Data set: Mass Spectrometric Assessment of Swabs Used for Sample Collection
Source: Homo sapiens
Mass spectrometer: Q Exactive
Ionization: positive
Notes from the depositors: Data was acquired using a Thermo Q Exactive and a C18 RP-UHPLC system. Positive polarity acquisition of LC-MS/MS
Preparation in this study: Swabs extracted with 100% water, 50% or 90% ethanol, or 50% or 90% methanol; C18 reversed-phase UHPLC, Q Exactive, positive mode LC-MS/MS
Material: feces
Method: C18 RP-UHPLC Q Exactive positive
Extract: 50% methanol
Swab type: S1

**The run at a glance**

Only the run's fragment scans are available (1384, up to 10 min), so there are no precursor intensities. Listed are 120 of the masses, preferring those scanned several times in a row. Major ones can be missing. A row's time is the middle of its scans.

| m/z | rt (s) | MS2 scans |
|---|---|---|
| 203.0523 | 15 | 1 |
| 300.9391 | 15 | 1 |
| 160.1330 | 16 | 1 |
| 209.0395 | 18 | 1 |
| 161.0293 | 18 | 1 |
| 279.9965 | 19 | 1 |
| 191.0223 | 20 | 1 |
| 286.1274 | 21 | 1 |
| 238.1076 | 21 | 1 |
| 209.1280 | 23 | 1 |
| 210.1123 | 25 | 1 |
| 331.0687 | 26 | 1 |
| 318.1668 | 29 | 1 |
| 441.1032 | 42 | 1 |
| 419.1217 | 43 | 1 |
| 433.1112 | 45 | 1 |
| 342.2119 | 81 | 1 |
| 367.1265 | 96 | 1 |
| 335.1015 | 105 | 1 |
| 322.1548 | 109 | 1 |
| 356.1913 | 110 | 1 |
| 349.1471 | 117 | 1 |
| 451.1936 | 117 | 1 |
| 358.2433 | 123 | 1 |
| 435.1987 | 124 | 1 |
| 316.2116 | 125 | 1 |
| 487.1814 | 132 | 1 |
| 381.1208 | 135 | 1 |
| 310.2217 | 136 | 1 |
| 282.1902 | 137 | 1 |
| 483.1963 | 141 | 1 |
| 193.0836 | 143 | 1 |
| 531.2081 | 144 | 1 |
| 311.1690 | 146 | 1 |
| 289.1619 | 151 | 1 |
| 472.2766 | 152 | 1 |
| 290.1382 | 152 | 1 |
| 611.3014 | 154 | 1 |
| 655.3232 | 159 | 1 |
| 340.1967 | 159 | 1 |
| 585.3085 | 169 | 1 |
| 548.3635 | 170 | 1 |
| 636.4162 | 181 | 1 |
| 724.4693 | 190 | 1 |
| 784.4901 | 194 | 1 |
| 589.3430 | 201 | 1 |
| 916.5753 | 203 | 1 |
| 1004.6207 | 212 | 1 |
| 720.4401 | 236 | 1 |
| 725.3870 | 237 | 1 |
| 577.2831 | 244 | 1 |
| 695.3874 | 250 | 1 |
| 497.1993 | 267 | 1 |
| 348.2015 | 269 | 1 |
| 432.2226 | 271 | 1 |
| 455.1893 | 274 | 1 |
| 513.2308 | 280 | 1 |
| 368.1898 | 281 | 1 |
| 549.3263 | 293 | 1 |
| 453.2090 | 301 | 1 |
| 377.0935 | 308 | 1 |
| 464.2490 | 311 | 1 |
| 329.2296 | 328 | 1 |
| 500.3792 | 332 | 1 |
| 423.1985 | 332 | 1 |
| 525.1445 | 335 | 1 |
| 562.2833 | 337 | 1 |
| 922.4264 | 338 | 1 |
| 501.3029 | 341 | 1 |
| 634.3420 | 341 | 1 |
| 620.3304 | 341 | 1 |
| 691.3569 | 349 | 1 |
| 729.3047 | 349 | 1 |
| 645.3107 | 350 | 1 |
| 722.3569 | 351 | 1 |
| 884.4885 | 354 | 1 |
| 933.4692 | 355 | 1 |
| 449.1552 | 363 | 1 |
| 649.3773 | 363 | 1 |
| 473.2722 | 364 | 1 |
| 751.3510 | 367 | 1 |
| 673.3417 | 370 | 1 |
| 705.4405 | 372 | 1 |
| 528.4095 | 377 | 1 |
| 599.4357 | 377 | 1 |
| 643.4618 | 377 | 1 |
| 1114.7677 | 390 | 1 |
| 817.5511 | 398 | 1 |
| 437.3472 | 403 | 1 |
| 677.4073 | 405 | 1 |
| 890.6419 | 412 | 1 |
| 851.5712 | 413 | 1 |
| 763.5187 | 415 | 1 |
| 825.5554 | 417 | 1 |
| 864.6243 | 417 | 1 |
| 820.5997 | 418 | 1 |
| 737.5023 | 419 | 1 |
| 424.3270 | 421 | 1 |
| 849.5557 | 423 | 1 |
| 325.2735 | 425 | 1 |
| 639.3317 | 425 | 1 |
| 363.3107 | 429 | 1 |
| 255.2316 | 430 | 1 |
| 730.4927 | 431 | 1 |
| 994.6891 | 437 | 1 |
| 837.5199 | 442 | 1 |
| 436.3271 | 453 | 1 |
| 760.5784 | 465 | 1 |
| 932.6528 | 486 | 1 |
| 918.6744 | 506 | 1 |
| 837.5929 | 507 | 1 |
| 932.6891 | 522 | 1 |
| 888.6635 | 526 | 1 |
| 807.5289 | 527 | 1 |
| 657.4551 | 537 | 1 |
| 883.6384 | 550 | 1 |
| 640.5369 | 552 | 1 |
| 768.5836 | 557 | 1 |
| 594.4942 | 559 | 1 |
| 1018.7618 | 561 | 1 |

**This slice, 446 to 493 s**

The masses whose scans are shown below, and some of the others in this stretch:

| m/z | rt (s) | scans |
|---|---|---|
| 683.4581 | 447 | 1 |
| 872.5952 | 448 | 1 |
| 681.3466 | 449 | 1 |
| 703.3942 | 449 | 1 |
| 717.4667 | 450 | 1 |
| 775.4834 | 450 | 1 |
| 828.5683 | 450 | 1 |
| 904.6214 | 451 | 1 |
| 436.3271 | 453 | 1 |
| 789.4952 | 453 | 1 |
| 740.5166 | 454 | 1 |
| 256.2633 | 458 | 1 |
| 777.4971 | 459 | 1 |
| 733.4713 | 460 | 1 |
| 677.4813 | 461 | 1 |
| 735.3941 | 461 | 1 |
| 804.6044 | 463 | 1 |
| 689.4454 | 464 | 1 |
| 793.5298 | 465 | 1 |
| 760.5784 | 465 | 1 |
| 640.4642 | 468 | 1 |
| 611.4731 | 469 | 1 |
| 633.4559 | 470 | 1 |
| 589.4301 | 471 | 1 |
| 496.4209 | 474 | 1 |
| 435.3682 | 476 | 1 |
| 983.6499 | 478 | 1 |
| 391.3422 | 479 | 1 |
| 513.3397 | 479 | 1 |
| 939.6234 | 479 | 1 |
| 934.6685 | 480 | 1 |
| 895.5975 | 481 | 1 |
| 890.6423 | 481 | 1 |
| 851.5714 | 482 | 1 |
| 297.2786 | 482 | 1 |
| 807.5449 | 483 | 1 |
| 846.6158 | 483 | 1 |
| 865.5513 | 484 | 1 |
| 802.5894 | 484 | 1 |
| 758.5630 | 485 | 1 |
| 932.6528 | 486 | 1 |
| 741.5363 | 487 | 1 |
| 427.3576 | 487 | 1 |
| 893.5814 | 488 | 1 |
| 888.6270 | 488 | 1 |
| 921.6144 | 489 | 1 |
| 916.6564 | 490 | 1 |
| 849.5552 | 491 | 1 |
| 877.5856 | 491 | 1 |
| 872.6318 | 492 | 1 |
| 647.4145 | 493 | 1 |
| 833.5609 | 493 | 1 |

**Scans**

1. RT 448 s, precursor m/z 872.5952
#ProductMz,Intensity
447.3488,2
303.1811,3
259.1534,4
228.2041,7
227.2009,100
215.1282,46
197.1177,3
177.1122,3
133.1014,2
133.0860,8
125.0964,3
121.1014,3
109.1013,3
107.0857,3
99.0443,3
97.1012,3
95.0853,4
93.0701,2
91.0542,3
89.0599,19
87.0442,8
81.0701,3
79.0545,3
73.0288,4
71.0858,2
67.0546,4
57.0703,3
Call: Likely formula C43H82O16 ([M+NH4]+, ion C43H86NO16+). Estimated probability 0.75.
Fragment ions: 87.0442 C4H7O2+; 89.0599 C4H9O2+; 95.0853 C7H11+; 215.1282 C11H19O4+; 227.2009 C14H27O2+; 259.1534 C13H23O5+
Chance of each structure for C43H82O16 [M+NH4]+: CCCCCCCCCCCC(=O)OCCOCCOCCOCCOCCOCCOCCOCCOCCOCCOCCOC(=O)CCCCCCCC(=O)O (in silico), p=15%; not listed, p=85%

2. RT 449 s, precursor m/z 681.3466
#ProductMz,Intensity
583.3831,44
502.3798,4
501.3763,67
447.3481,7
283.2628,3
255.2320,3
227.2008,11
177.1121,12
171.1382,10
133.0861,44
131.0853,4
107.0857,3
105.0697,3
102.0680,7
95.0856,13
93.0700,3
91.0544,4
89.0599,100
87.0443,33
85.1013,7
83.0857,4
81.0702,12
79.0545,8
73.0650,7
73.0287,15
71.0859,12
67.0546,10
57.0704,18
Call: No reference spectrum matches. Formula candidates: C36H57O8S2+ 0.12. Low-mass fragments fit 171.1382 C10H19O2+, 95.0856 C7H11+, 89.0599 C4H9O2+, 87.0443 C4H7O2+, 85.1013 C6H13+, 81.0702 C6H9+, 79.0545 C6H7+, 73.0650 C4H9O+, 73.0287 C3H5O2+, 71.0859 C5H11+, 67.0546 C5H7+, 57.0704 C4H9+. Often a marker: 89.0599 (polyethylene glycol unit); isomers are possible.

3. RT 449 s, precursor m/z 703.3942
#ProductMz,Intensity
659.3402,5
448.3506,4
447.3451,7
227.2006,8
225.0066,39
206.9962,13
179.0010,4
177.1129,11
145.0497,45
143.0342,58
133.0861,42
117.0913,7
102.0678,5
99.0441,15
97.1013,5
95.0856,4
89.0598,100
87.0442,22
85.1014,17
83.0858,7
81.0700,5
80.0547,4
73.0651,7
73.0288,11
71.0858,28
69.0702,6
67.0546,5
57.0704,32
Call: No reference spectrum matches. No confident formula. Low-mass fragments fit 145.0497 C6H9O4+, 143.0342 C6H7O4+, 117.0913 C6H13O2+, 99.0441 C5H7O2+, 89.0598 C4H9O2+, 87.0442 C4H7O2+, 85.1014 C6H13+, 83.0858 C6H11+, 73.0651 C4H9O+, 73.0288 C3H5O2+, 71.0858 C5H11+, 69.0702 C5H9+, 57.0704 C4H9+. Often a marker: 89.0598 (polyethylene glycol unit); isomers are possible.

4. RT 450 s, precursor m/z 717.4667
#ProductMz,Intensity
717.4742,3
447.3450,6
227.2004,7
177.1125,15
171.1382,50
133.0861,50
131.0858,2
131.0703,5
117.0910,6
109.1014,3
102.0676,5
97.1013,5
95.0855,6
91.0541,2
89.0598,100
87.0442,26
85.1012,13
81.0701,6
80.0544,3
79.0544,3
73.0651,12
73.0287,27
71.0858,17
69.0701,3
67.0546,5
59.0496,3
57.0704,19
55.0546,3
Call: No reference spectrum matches. Formula candidates: C40H65N2O9+ 0.09. Low-mass fragments fit 171.1382 C10H19O2+, 131.0703 C6H11O3+, 117.0910 C6H13O2+, 95.0855 C7H11+, 89.0598 C4H9O2+, 87.0442 C4H7O2+, 85.1012 C6H13+, 81.0701 C6H9+, 73.0651 C4H9O+, 73.0287 C3H5O2+, 71.0858 C5H11+, 67.0546 C5H7+, 57.0704 C4H9+. Often a marker: 89.0598 (polyethylene glycol unit); isomers are possible.

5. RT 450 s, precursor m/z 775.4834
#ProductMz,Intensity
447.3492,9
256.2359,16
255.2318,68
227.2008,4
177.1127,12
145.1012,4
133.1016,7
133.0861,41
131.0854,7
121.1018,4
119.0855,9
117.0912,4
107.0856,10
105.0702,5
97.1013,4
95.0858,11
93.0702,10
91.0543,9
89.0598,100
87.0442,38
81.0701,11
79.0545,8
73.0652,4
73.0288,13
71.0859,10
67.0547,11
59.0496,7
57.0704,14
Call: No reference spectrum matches. No confident formula. Low-mass fragments fit 131.0854 C10H11+, 119.0855 C9H11+, 107.0856 C8H11+, 95.0858 C7H11+, 93.0702 C7H9+, 91.0543 C7H7+, 89.0598 C4H9O2+, 87.0442 C4H7O2+, 81.0701 C6H9+, 79.0545 C6H7+, 73.0288 C3H5O2+, 71.0859 C5H11+, 67.0547 C5H7+, 59.0496 C3H7O+, 57.0704 C4H9+. Often a marker: 89.0598 (polyethylene glycol unit); isomers are possible.

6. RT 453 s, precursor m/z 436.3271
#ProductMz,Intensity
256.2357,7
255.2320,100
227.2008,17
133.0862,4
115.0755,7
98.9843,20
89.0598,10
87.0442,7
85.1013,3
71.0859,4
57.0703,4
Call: Likely formula C22H42O7 ([M+NH4]+, ion C22H46NO7+). Estimated probability 0.80.
Fragment ions: 57.0703 C4H9+; 87.0442 C4H7O2+; 89.0598 C4H9O2+; 115.0755 C6H11O2+; 227.2008 C14H27O2+; 255.2320 C16H31O2+
Chance of each structure for C22H42O7 [M+NH4]+: CCCCCCCCCCCCCC(=O)OCCOCCOCCOCC(=O)O (in silico), p=16%; 2-[2-[2-(2-acetyloxyethoxy)ethoxy]ethoxy]ethyl dodecanoate, CCCCCCCCCCCC(=O)OCCOCCOCCOCCOC(C)=O, p=9%; not listed, p=75%

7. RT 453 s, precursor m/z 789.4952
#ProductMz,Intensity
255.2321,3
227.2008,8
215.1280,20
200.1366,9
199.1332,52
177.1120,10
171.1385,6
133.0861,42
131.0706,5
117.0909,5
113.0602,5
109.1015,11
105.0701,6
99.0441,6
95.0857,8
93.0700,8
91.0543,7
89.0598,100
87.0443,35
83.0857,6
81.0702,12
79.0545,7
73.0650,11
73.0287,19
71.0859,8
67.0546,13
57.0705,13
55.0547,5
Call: Likely formula C39H74O14 ([M+Na]+, ion C39H74NaO14+). Another ion of the same compound would help confirm this. Estimated probability 0.85.
Fragment ions: 55.0547 C4H7+; 57.0705 C4H9+; 67.0546 C5H7+; 71.0859 C5H11+; 73.0287 C3H5O2+; 73.0650 C4H9O+; 79.0545 C6H7+; 81.0702 C6H9+; 83.0857 C6H11+; 87.0443 C4H7O2+; 89.0598 C4H9O2+; 91.0543 C7H7+; 93.0700 C7H9+; 95.0857 C7H11+; 99.0441 C5H7O2+; 105.0701 C8H9+; 109.1015 C8H13+; 113.0602 C6H9O2+; 117.0909 C6H13O2+; 131.0706 C6H11O3+; 171.1385 C10H19O2+; 199.1332 C11H19O3+; 215.1280 C11H19O4+; 227.2008 C14H27O2+

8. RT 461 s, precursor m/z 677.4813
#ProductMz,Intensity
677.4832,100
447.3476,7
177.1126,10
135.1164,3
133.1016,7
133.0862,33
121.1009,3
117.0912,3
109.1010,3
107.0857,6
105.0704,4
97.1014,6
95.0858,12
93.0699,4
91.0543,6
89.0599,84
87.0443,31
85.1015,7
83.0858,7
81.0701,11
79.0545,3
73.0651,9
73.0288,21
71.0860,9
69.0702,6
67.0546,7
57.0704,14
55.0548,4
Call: Tentative composition C34H70NaO11+. Another ion of the same compound would help confirm this. Estimated probability 0.64.
Fragment ions: 55.0548 C4H7+; 57.0704 C4H9+; 67.0546 C5H7+; 69.0702 C5H9+; 71.0860 C5H11+; 73.0288 C3H5O2+; 73.0651 C4H9O+; 81.0701 C6H9+; 83.0858 C6H11+; 85.1015 C6H13+; 87.0443 C4H7O2+; 89.0599 C4H9O2+; 91.0543 C7H7+; 93.0699 C7H9+; 95.0858 C7H11+; 97.1014 C7H13+; 105.0704 C8H9+; 107.0857 C8H11+; 109.1010 C8H13+; 135.1164 C10H15+; 677.4832 precursor

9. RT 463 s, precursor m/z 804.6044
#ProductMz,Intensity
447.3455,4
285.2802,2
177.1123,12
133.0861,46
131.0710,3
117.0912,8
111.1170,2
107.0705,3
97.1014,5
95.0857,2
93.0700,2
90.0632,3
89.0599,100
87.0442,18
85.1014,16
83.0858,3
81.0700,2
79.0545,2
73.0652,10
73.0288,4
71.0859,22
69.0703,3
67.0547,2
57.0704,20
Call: [M+NH4]+ of C40H82O14; a weak lead is CCCCCCCCCCCCCCOCCOCCOCCOCCOCCOCCOCCOCCOCCOCCOCCOCCOCCO or something close to it. Estimated probability 0.51.
Fragment ions: 57.0704 C4H9+; 71.0859 C5H11+; 73.0288 C3H5O2+; 73.0652 C4H9O+; 85.1014 C6H13+; 87.0442 C4H7O2+; 89.0599 C4H9O2+; 97.1014 C7H13+; 117.0912 C6H13O2+

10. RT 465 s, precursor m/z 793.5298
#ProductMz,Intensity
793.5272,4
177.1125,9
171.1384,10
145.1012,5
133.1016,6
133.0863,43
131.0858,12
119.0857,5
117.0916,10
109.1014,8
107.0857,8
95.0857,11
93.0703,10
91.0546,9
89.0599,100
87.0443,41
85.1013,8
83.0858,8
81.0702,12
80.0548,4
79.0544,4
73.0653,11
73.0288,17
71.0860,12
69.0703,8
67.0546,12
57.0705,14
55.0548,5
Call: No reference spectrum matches. No confident formula. Low-mass fragments fit 171.1384 C10H19O2+, 131.0858 C10H11+, 117.0916 C6H13O2+, 109.1014 C8H13+, 107.0857 C8H11+, 95.0857 C7H11+, 93.0703 C7H9+, 91.0546 C7H7+, 89.0599 C4H9O2+, 87.0443 C4H7O2+, 85.1013 C6H13+, 83.0858 C6H11+, 81.0702 C6H9+, 73.0653 C4H9O+, 73.0288 C3H5O2+, 71.0860 C5H11+, 69.0703 C5H9+, 67.0546 C5H7+, 57.0705 C4H9+. Often a marker: 89.0599 (polyethylene glycol unit); isomers are possible.

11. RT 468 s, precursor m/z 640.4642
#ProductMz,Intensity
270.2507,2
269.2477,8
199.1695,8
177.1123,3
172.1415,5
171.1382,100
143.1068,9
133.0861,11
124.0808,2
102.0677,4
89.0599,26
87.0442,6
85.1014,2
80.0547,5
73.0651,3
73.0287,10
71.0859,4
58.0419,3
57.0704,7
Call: [M+NH4]+ of C32H62O11; a weak lead is CCCCCCCC(=O)OCCOCCOCCOCCOCCOCCOCCOCCOC(=O)CCCCCCC or something close to it. Estimated probability 0.52. Class: Fatty Acyls.
Fragment ions: 57.0704 C4H9+; 71.0859 C5H11+; 73.0287 C3H5O2+; 87.0442 C4H7O2+; 89.0599 C4H9O2+; 143.1068 C8H15O2+; 171.1382 C10H19O2+; 199.1695 C12H23O2+; 269.2477 C17H33O2+
Chance of each structure for C32H62O11 [M+NH4]+: CCCCCCCC(=O)OCCOCCOCCOCCOCCOCCOCCOCCOC(=O)CCCCCCC, p=35%; CCCCCCCCCC(=O)OCCOCCOCCOCCOCCOCCOCCOCCOC(=O)CCCCC, p=32%; not listed, p=33%

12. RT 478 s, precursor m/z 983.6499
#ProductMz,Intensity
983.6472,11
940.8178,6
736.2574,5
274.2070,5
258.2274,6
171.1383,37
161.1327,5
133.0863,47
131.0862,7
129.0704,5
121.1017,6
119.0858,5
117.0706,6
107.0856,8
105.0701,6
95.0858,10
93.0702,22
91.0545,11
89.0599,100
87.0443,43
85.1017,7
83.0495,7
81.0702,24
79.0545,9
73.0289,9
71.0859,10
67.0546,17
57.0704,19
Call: Likely formula C48H96O18 ([M+Na]+, ion C48H96NaO18+). Another ion of the same compound would help confirm this. Estimated probability 0.85.
Fragment ions: 57.0704 C4H9+; 67.0546 C5H7+; 71.0859 C5H11+; 73.0289 C3H5O2+; 79.0545 C6H7+; 81.0702 C6H9+; 83.0495 C5H7O+; 85.1017 C6H13+; 87.0443 C4H7O2+; 89.0599 C4H9O2+; 91.0545 C7H7+; 93.0702 C7H9+; 95.0858 C7H11+; 105.0701 C8H9+; 107.0856 C8H11+; 117.0706 C9H9+; 119.0858 C9H11+; 121.1017 C9H13+; 129.0704 C10H9+; 131.0862 C10H11+; 161.1327 C12H17+; 171.1383 C10H19O2+; 983.6472 precursor

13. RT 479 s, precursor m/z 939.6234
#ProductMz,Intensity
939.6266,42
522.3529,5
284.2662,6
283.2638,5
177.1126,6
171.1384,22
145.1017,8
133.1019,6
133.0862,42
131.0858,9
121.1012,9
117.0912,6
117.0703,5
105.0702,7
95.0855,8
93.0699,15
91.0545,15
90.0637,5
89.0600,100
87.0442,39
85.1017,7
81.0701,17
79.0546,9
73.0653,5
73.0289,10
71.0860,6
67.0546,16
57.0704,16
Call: [M+Na]+ of C46H92O17; a weak lead is CCCCCCCCCCCCCCCC(=O)OCCOCCOCCOCCOCCOCCOCCOCCOCCOCCOCCOCCOCCOCCOCCO or something close to it. Estimated probability 0.66. Class: Fatty Acyls. Another ion of the same compound would help confirm this.
Fragment ions: 57.0704 C4H9+; 67.0546 C5H7+; 71.0860 C5H11+; 73.0289 C3H5O2+; 73.0653 C4H9O+; 79.0546 C6H7+; 81.0701 C6H9+; 85.1017 C6H13+; 87.0442 C4H7O2+; 89.0600 C4H9O2+; 91.0545 C7H7+; 93.0699 C7H9+; 95.0855 C7H11+; 105.0702 C8H9+; 117.0703 C9H9+; 117.0912 C6H13O2+; 121.1012 C9H13+; 131.0858 C10H11+; 145.1017 C11H13+; 171.1384 C10H19O2+; 283.2638 C18H35O2+; 939.6266 precursor

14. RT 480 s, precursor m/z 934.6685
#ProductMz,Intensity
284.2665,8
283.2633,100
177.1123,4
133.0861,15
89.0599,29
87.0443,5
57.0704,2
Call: Elutes with scan 13, and together they fit one molecule, C46H92O17, as [M+Na]+ there and [M+NH4]+ here. [M+NH4]+ of C46H92O17; probably CCCCCCCCCCCCCCCC(=O)OCCOCCOCCOCCOCCOCCOCCOCCOCCOCCOCCOCCOCCOCCOCCO or a near isomer. Estimated probability 0.71. Class: Fatty Acyls.
Fragment ions: 87.0443 C4H7O2+; 89.0599 C4H9O2+; 283.2633 C18H35O2+

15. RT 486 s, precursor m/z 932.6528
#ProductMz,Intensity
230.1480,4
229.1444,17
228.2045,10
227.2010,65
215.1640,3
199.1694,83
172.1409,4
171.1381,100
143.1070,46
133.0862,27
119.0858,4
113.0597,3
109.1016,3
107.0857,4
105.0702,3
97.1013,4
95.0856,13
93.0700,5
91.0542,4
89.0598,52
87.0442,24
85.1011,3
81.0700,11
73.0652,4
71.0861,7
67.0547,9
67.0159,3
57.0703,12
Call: Tentative composition C46H94NO17+. Estimated probability 0.56.
Fragment ions: 57.0703 C4H9+; 67.0547 C5H7+; 71.0861 C5H11+; 81.0700 C6H9+; 87.0442 C4H7O2+; 89.0598 C4H9O2+; 91.0542 C7H7+; 93.0700 C7H9+; 95.0856 C7H11+; 97.1013 C7H13+; 143.1070 C8H15O2+; 171.1381 C10H19O2+; 199.1694 C12H23O2+; 227.2010 C14H27O2+; 229.1444 C12H21O4+
Chance of each structure for C46H90O17 [M+NH4]+: CCCCCCCCCC(=O)OCCOCCOCCOCCOCCOCCOCCOCCOCCOCCOCCOCCOCCOCCOC(=O)CCCCCCC (in silico), p=8%; CCCCCCCCCC(=O)OCCOCCOCCOCCOCCOCCOCCOCCOCCOCCOCCOCCOCCOCCOC(=O)C(CC)CCCC (in silico), p=4%; not listed, p=88%

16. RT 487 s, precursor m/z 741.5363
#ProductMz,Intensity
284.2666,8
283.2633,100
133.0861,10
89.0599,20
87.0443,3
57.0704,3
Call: [M+H]+ of C38H76O13; probably CCCCCCCCCCCCCCCC(=O)OCCOCCOCCOCCOCCOCCOCCOCCOCCOCCOCCO or a near isomer. Estimated probability 0.74.
Fragment ions: 89.0599 C4H9O2+; 283.2633 C18H35O2+

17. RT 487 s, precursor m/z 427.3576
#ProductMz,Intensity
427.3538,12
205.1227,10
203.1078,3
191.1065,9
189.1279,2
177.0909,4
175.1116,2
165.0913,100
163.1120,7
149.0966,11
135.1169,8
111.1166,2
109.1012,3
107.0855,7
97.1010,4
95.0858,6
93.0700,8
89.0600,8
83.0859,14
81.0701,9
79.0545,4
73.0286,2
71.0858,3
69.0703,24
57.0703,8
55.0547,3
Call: [M+H]+ of C29H46O2; a weak lead is CC(C)=CCCC(C)=CCCC(C)CCCC1(C)CCc2c(C)c(O)c(C)c(C)c2O1 or something close to it. Estimated probability 0.52. Class: Prenol lipids.
Fragment ions: 57.0703 C4H9+; 69.0703 C5H9+; 81.0701 C6H9+; 83.0859 C6H11+; 93.0700 C7H9+; 95.0858 C7H11+; 97.1010 C7H13+; 107.0855 C8H11+; 135.1169 C10H15+; 149.0966 C10H13O+; 163.1120 C11H15O+; 165.0913 C10H13O2+; 191.1065 C12H15O2+; 205.1227 C13H17O2+; 427.3538 precursor
Chance of each structure for C29H46O2 [M+H]+: CC(C)=CCCC(C)=CCCC(C)CCCC1(C)CCc2c(C)c(O)c(C)c(C)c2O1, p=44%; not listed, p=56%

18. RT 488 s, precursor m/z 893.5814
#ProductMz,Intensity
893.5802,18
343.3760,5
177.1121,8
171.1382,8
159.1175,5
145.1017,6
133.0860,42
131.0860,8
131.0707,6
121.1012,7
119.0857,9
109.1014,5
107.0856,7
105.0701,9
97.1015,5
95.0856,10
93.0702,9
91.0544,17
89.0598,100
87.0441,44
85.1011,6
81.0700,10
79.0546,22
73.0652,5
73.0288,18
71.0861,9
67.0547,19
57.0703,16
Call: Likely formula C44H86O16 ([M+Na]+, ion C44H86NaO16+). Another ion of the same compound would help confirm this. Estimated probability 0.70.
Fragment ions: 57.0703 C4H9+; 67.0547 C5H7+; 71.0861 C5H11+; 73.0288 C3H5O2+; 73.0652 C4H9O+; 79.0546 C6H7+; 81.0700 C6H9+; 85.1011 C6H13+; 87.0441 C4H7O2+; 89.0598 C4H9O2+; 91.0544 C7H7+; 93.0702 C7H9+; 95.0856 C7H11+; 97.1015 C7H13+; 105.0701 C8H9+; 107.0856 C8H11+; 109.1014 C8H13+; 119.0857 C9H11+; 121.1012 C9H13+; 131.0707 C6H11O3+; 131.0860 C10H11+; 145.1017 C11H13+; 159.1175 C12H15+; 171.1382 C10H19O2+; 893.5802 precursor

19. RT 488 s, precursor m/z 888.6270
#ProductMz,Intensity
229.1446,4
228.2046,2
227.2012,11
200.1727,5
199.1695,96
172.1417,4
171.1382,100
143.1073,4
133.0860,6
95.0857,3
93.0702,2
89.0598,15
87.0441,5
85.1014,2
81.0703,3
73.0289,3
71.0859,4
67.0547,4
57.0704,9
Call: Elutes with scan 18, and the two masses fit one molecule, C44H86O16, as [M+Na]+ there and [M+NH4]+ here. The ion is then C44H90NO16+.
Fragment ions: 57.0704 C4H9+; 71.0859 C5H11+; 87.0441 C4H7O2+; 89.0598 C4H9O2+; 143.1073 C8H15O2+; 171.1382 C10H19O2+; 199.1695 C12H23O2+; 227.2012 C14H27O2+

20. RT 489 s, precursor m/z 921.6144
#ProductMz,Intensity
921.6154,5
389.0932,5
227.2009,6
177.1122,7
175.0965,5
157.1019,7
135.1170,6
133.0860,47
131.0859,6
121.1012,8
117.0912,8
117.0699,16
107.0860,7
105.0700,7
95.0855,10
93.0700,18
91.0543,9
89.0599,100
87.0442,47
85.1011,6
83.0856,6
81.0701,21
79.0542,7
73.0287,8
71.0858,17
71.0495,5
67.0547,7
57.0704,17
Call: [M+Na]+ of C46H90O16; a weak lead is CCCCCCCCC=CCCCCCCCC(=O)OCCOCCOCCOCCOCCOCCOCCOCCOCCOCCOCCOCCOCCOCCO or something close to it. Another ion of the same compound would help confirm this. Estimated probability 0.62.
Fragment ions: 57.0704 C4H9+; 67.0547 C5H7+; 71.0495 C4H7O+; 71.0858 C5H11+; 73.0287 C3H5O2+; 79.0542 C6H7+; 81.0701 C6H9+; 83.0856 C6H11+; 85.1011 C6H13+; 87.0442 C4H7O2+; 89.0599 C4H9O2+; 91.0543 C7H7+; 93.0700 C7H9+; 95.0855 C7H11+; 105.0700 C8H9+; 107.0860 C8H11+; 117.0699 C9H9+; 117.0912 C6H13O2+; 121.1012 C9H13+; 131.0859 C10H11+; 135.1170 C10H15+; 157.1019 C12H13+; 175.0965 C8H15O4+; 227.2009 C14H27O2+; 921.6154 precursor

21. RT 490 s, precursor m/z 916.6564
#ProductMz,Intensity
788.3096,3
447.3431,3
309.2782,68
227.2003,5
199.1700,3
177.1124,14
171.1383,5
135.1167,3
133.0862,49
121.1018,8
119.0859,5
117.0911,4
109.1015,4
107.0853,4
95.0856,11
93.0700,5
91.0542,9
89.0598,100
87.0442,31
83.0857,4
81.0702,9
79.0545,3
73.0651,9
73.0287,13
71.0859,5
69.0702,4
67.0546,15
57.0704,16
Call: Appears at about the same time as scan 20, and together they fit one molecule, C46H90O16, as [M+Na]+ there and [M+NH4]+ here. [M+NH4]+ of C46H90O16; probably CCCCCCCCC=CCCCCCCCC(=O)OCCOCCOCCOCCOCCOCCOCCOCCOCCOCCOCCOCCOCCOCCO or a near isomer. Estimated probability 0.71.
Fragment ions: 57.0704 C4H9+; 67.0546 C5H7+; 69.0702 C5H9+; 71.0859 C5H11+; 73.0287 C3H5O2+; 73.0651 C4H9O+; 81.0702 C6H9+; 87.0442 C4H7O2+; 89.0598 C4H9O2+; 91.0542 C7H7+; 93.0700 C7H9+; 95.0856 C7H11+; 119.0859 C9H11+; 121.1018 C9H13+; 171.1383 C10H19O2+; 227.2003 C14H27O2+; 309.2782 C20H37O2+

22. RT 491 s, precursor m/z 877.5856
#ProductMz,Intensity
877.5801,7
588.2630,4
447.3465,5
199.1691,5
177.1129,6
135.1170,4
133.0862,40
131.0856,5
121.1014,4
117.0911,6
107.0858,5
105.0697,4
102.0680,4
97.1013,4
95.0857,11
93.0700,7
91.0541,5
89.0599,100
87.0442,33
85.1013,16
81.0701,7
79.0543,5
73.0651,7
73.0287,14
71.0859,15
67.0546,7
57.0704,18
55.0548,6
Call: Tentative composition C44H86NaO15+. Another ion of the same compound would help confirm this. Estimated probability 0.68.
Fragment ions: 55.0548 C4H7+; 57.0704 C4H9+; 67.0546 C5H7+; 71.0859 C5H11+; 73.0287 C3H5O2+; 73.0651 C4H9O+; 79.0543 C6H7+; 81.0701 C6H9+; 85.1013 C6H13+; 87.0442 C4H7O2+; 89.0599 C4H9O2+; 91.0541 C7H7+; 93.0700 C7H9+; 95.0857 C7H11+; 105.0697 C8H9+; 107.0858 C8H11+; 117.0911 C6H13O2+; 121.1014 C9H13+; 131.0856 C10H11+; 199.1691 C12H23O2+; 877.5801 precursor

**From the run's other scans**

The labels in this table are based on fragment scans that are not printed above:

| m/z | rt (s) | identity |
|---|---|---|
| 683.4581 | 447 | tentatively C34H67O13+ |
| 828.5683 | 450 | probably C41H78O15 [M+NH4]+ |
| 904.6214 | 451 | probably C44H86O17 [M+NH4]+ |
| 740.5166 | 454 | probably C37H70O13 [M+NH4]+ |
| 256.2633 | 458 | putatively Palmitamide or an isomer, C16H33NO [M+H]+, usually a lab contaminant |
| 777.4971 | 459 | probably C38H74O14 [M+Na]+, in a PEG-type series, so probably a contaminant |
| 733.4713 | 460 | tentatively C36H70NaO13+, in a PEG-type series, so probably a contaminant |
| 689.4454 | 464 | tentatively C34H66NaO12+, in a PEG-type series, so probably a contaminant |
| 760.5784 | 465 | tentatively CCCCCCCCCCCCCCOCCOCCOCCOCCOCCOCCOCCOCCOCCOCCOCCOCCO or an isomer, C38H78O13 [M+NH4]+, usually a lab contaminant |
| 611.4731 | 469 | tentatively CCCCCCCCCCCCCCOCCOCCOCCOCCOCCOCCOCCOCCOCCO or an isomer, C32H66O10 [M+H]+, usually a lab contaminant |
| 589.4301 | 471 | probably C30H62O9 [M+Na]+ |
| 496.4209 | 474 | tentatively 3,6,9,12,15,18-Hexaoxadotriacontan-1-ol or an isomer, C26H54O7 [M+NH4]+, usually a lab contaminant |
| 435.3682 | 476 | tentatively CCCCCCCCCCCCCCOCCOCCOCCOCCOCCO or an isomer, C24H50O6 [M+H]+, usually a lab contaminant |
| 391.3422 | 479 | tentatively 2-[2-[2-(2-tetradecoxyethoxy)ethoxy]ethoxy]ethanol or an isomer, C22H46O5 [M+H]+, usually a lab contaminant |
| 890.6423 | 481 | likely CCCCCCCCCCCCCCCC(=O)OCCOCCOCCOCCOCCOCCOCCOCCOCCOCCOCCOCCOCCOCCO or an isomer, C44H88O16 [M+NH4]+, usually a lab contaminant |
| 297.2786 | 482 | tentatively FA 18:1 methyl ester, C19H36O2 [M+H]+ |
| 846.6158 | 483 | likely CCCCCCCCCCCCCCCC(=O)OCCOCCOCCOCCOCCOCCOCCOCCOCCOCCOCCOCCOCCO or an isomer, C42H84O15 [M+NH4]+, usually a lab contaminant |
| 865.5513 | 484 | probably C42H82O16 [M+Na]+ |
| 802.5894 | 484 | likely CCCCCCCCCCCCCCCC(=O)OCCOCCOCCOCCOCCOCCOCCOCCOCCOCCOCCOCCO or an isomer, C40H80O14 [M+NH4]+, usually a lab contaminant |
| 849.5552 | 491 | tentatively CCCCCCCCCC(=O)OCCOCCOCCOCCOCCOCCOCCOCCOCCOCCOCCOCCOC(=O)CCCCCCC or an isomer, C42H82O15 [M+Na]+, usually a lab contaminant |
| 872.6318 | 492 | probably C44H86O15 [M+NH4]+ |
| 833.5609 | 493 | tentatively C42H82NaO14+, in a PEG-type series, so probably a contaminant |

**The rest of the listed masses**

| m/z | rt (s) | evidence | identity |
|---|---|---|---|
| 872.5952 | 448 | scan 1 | probably C43H82O16 [M+NH4]+ |
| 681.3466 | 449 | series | likely an ethoxylated polymer, in a series with steps of C2H4O |
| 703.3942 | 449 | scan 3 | unassigned |
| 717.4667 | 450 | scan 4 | unassigned |
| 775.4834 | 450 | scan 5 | unassigned |
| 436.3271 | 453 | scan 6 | probably C22H42O7 [M+NH4]+ |
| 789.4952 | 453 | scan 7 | probably C39H74O14 [M+Na]+ |
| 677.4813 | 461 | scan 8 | tentatively C34H70NaO11+ |
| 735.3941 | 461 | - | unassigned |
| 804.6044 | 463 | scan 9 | tentatively CCCCCCCCCCCCCCOCCOCCOCCOCCOCCOCCOCCOCCOCCOCCOCCOCCOCCO or an isomer, C40H82O14 [M+NH4]+, usually a lab contaminant |
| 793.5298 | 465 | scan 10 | unassigned |
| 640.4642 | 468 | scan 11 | tentatively CCCCCCCC(=O)OCCOCCOCCOCCOCCOCCOCCOCCOC(=O)CCCCCCC or an isomer, C32H62O11 [M+NH4]+, usually a lab contaminant |
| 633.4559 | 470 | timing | probably [M+Na]+ of the molecule that gives 611.4731 (tentatively CCCCCCCCCCCCCCOCCOCCOCCOCCOCCOCCOCCOCCOCCO or an isomer), usually a lab contaminant |
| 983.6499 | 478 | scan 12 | probably C48H96O18 [M+Na]+, in a PEG-type series, so probably a contaminant |
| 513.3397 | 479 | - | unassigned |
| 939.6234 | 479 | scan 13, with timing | probably [M+Na]+ of the molecule that gives 934.6685 (C46H92O17), usually a lab contaminant |
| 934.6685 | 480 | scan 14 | likely CCCCCCCCCCCCCCCC(=O)OCCOCCOCCOCCOCCOCCOCCOCCOCCOCCOCCOCCOCCOCCOCCO or an isomer, C46H92O17 [M+NH4]+, usually a lab contaminant |
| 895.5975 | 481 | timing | probably [M+Na]+ of the molecule that gives 890.6423 (C44H88O16), usually a lab contaminant |
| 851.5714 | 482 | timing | probably [M+Na]+ of the molecule that gives 846.6158 (C42H84O15), usually a lab contaminant |
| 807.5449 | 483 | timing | probably [M+Na]+ of the molecule that gives 802.5894 (C40H80O14), usually a lab contaminant |
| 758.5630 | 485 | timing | probably [M+NH4]+ of the molecule that gives 741.5363 (C38H76O13), usually a lab contaminant |
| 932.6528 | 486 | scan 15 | tentatively C46H94NO17+ |
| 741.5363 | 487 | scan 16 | likely CCCCCCCCCCCCCCCC(=O)OCCOCCOCCOCCOCCOCCOCCOCCOCCOCCOCCO or an isomer, C38H76O13 [M+H]+, usually a lab contaminant |
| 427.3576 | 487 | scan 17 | tentatively CC(C)=CCCC(C)=CCCC(C)CCCC1(C)CCc2c(C)c(O)c(C)c(C)c2O1 or an isomer, C29H46O2 [M+H]+ |
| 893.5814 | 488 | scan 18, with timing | probably [M+Na]+ of the molecule that gives 888.6270 (C44H86O16) |
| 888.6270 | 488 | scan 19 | probably C44H86O16 [M+NH4]+ |
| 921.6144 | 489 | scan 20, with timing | probably [M+Na]+ of the molecule that gives 916.6564 (C46H90O16), usually a lab contaminant |
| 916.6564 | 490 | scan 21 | likely CCCCCCCCC=CCCCCCCCC(=O)OCCOCCOCCOCCOCCOCCOCCOCCOCCOCCOCCOCCOCCOCCO or an isomer, C46H90O16 [M+NH4]+, usually a lab contaminant |
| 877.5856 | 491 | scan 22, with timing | probably [M+Na]+ of the molecule that gives 872.6318 (C44H86O15) |
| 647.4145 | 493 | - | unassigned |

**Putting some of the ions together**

- At 469 s, 2 masses probably come from one molecule, tentatively CCCCCCCCCCCCCCOCCOCCOCCOCCOCCOCCOCCOCCOCCO or an isomer (C32H66O10), usually a lab contaminant: 611.4731 [M+H]+ and 633.4559 [M+Na]+.
- At 480 s, 2 masses probably come from one molecule, likely CCCCCCCCCCCCCCCC(=O)OCCOCCOCCOCCOCCOCCOCCOCCOCCOCCOCCOCCOCCOCCOCCO or an isomer (C46H92O17), usually a lab contaminant: 934.6685 [M+NH4]+ and 939.6234 [M+Na]+.
- At 481 s, 2 masses probably come from one molecule, likely CCCCCCCCCCCCCCCC(=O)OCCOCCOCCOCCOCCOCCOCCOCCOCCOCCOCCOCCOCCOCCO or an isomer (C44H88O16), usually a lab contaminant: 890.6423 [M+NH4]+ and 895.5975 [M+Na]+.
- At 483 s, 2 masses probably come from one molecule, likely CCCCCCCCCCCCCCCC(=O)OCCOCCOCCOCCOCCOCCOCCOCCOCCOCCOCCOCCOCCO or an isomer (C42H84O15), usually a lab contaminant: 846.6158 [M+NH4]+ and 851.5714 [M+Na]+.
- At 484 s, 2 masses probably come from one molecule, likely CCCCCCCCCCCCCCCC(=O)OCCOCCOCCOCCOCCOCCOCCOCCOCCOCCOCCOCCO or an isomer (C40H80O14), usually a lab contaminant: 802.5894 [M+NH4]+ and 807.5449 [M+Na]+.
- At 487 s, 2 masses probably come from one molecule, likely CCCCCCCCCCCCCCCC(=O)OCCOCCOCCOCCOCCOCCOCCOCCOCCOCCOCCO or an isomer (C38H76O13), usually a lab contaminant: 741.5363 [M+H]+ and 758.5630 [M+NH4]+.
- At 488 s, 2 masses probably come from one molecule, C44H86O16: 888.6270 [M+NH4]+ and 893.5814 [M+Na]+.
- At 490 s, 2 masses probably come from one molecule, likely CCCCCCCCC=CCCCCCCCC(=O)OCCOCCOCCOCCOCCOCCOCCOCCOCCOCCOCCOCCOCCOCCO or an isomer (C46H90O16), usually a lab contaminant: 916.6564 [M+NH4]+ and 921.6144 [M+Na]+.
- At 492 s, 2 masses probably come from one molecule, C44H86O15: 872.6318 [M+NH4]+ and 877.5856 [M+Na]+.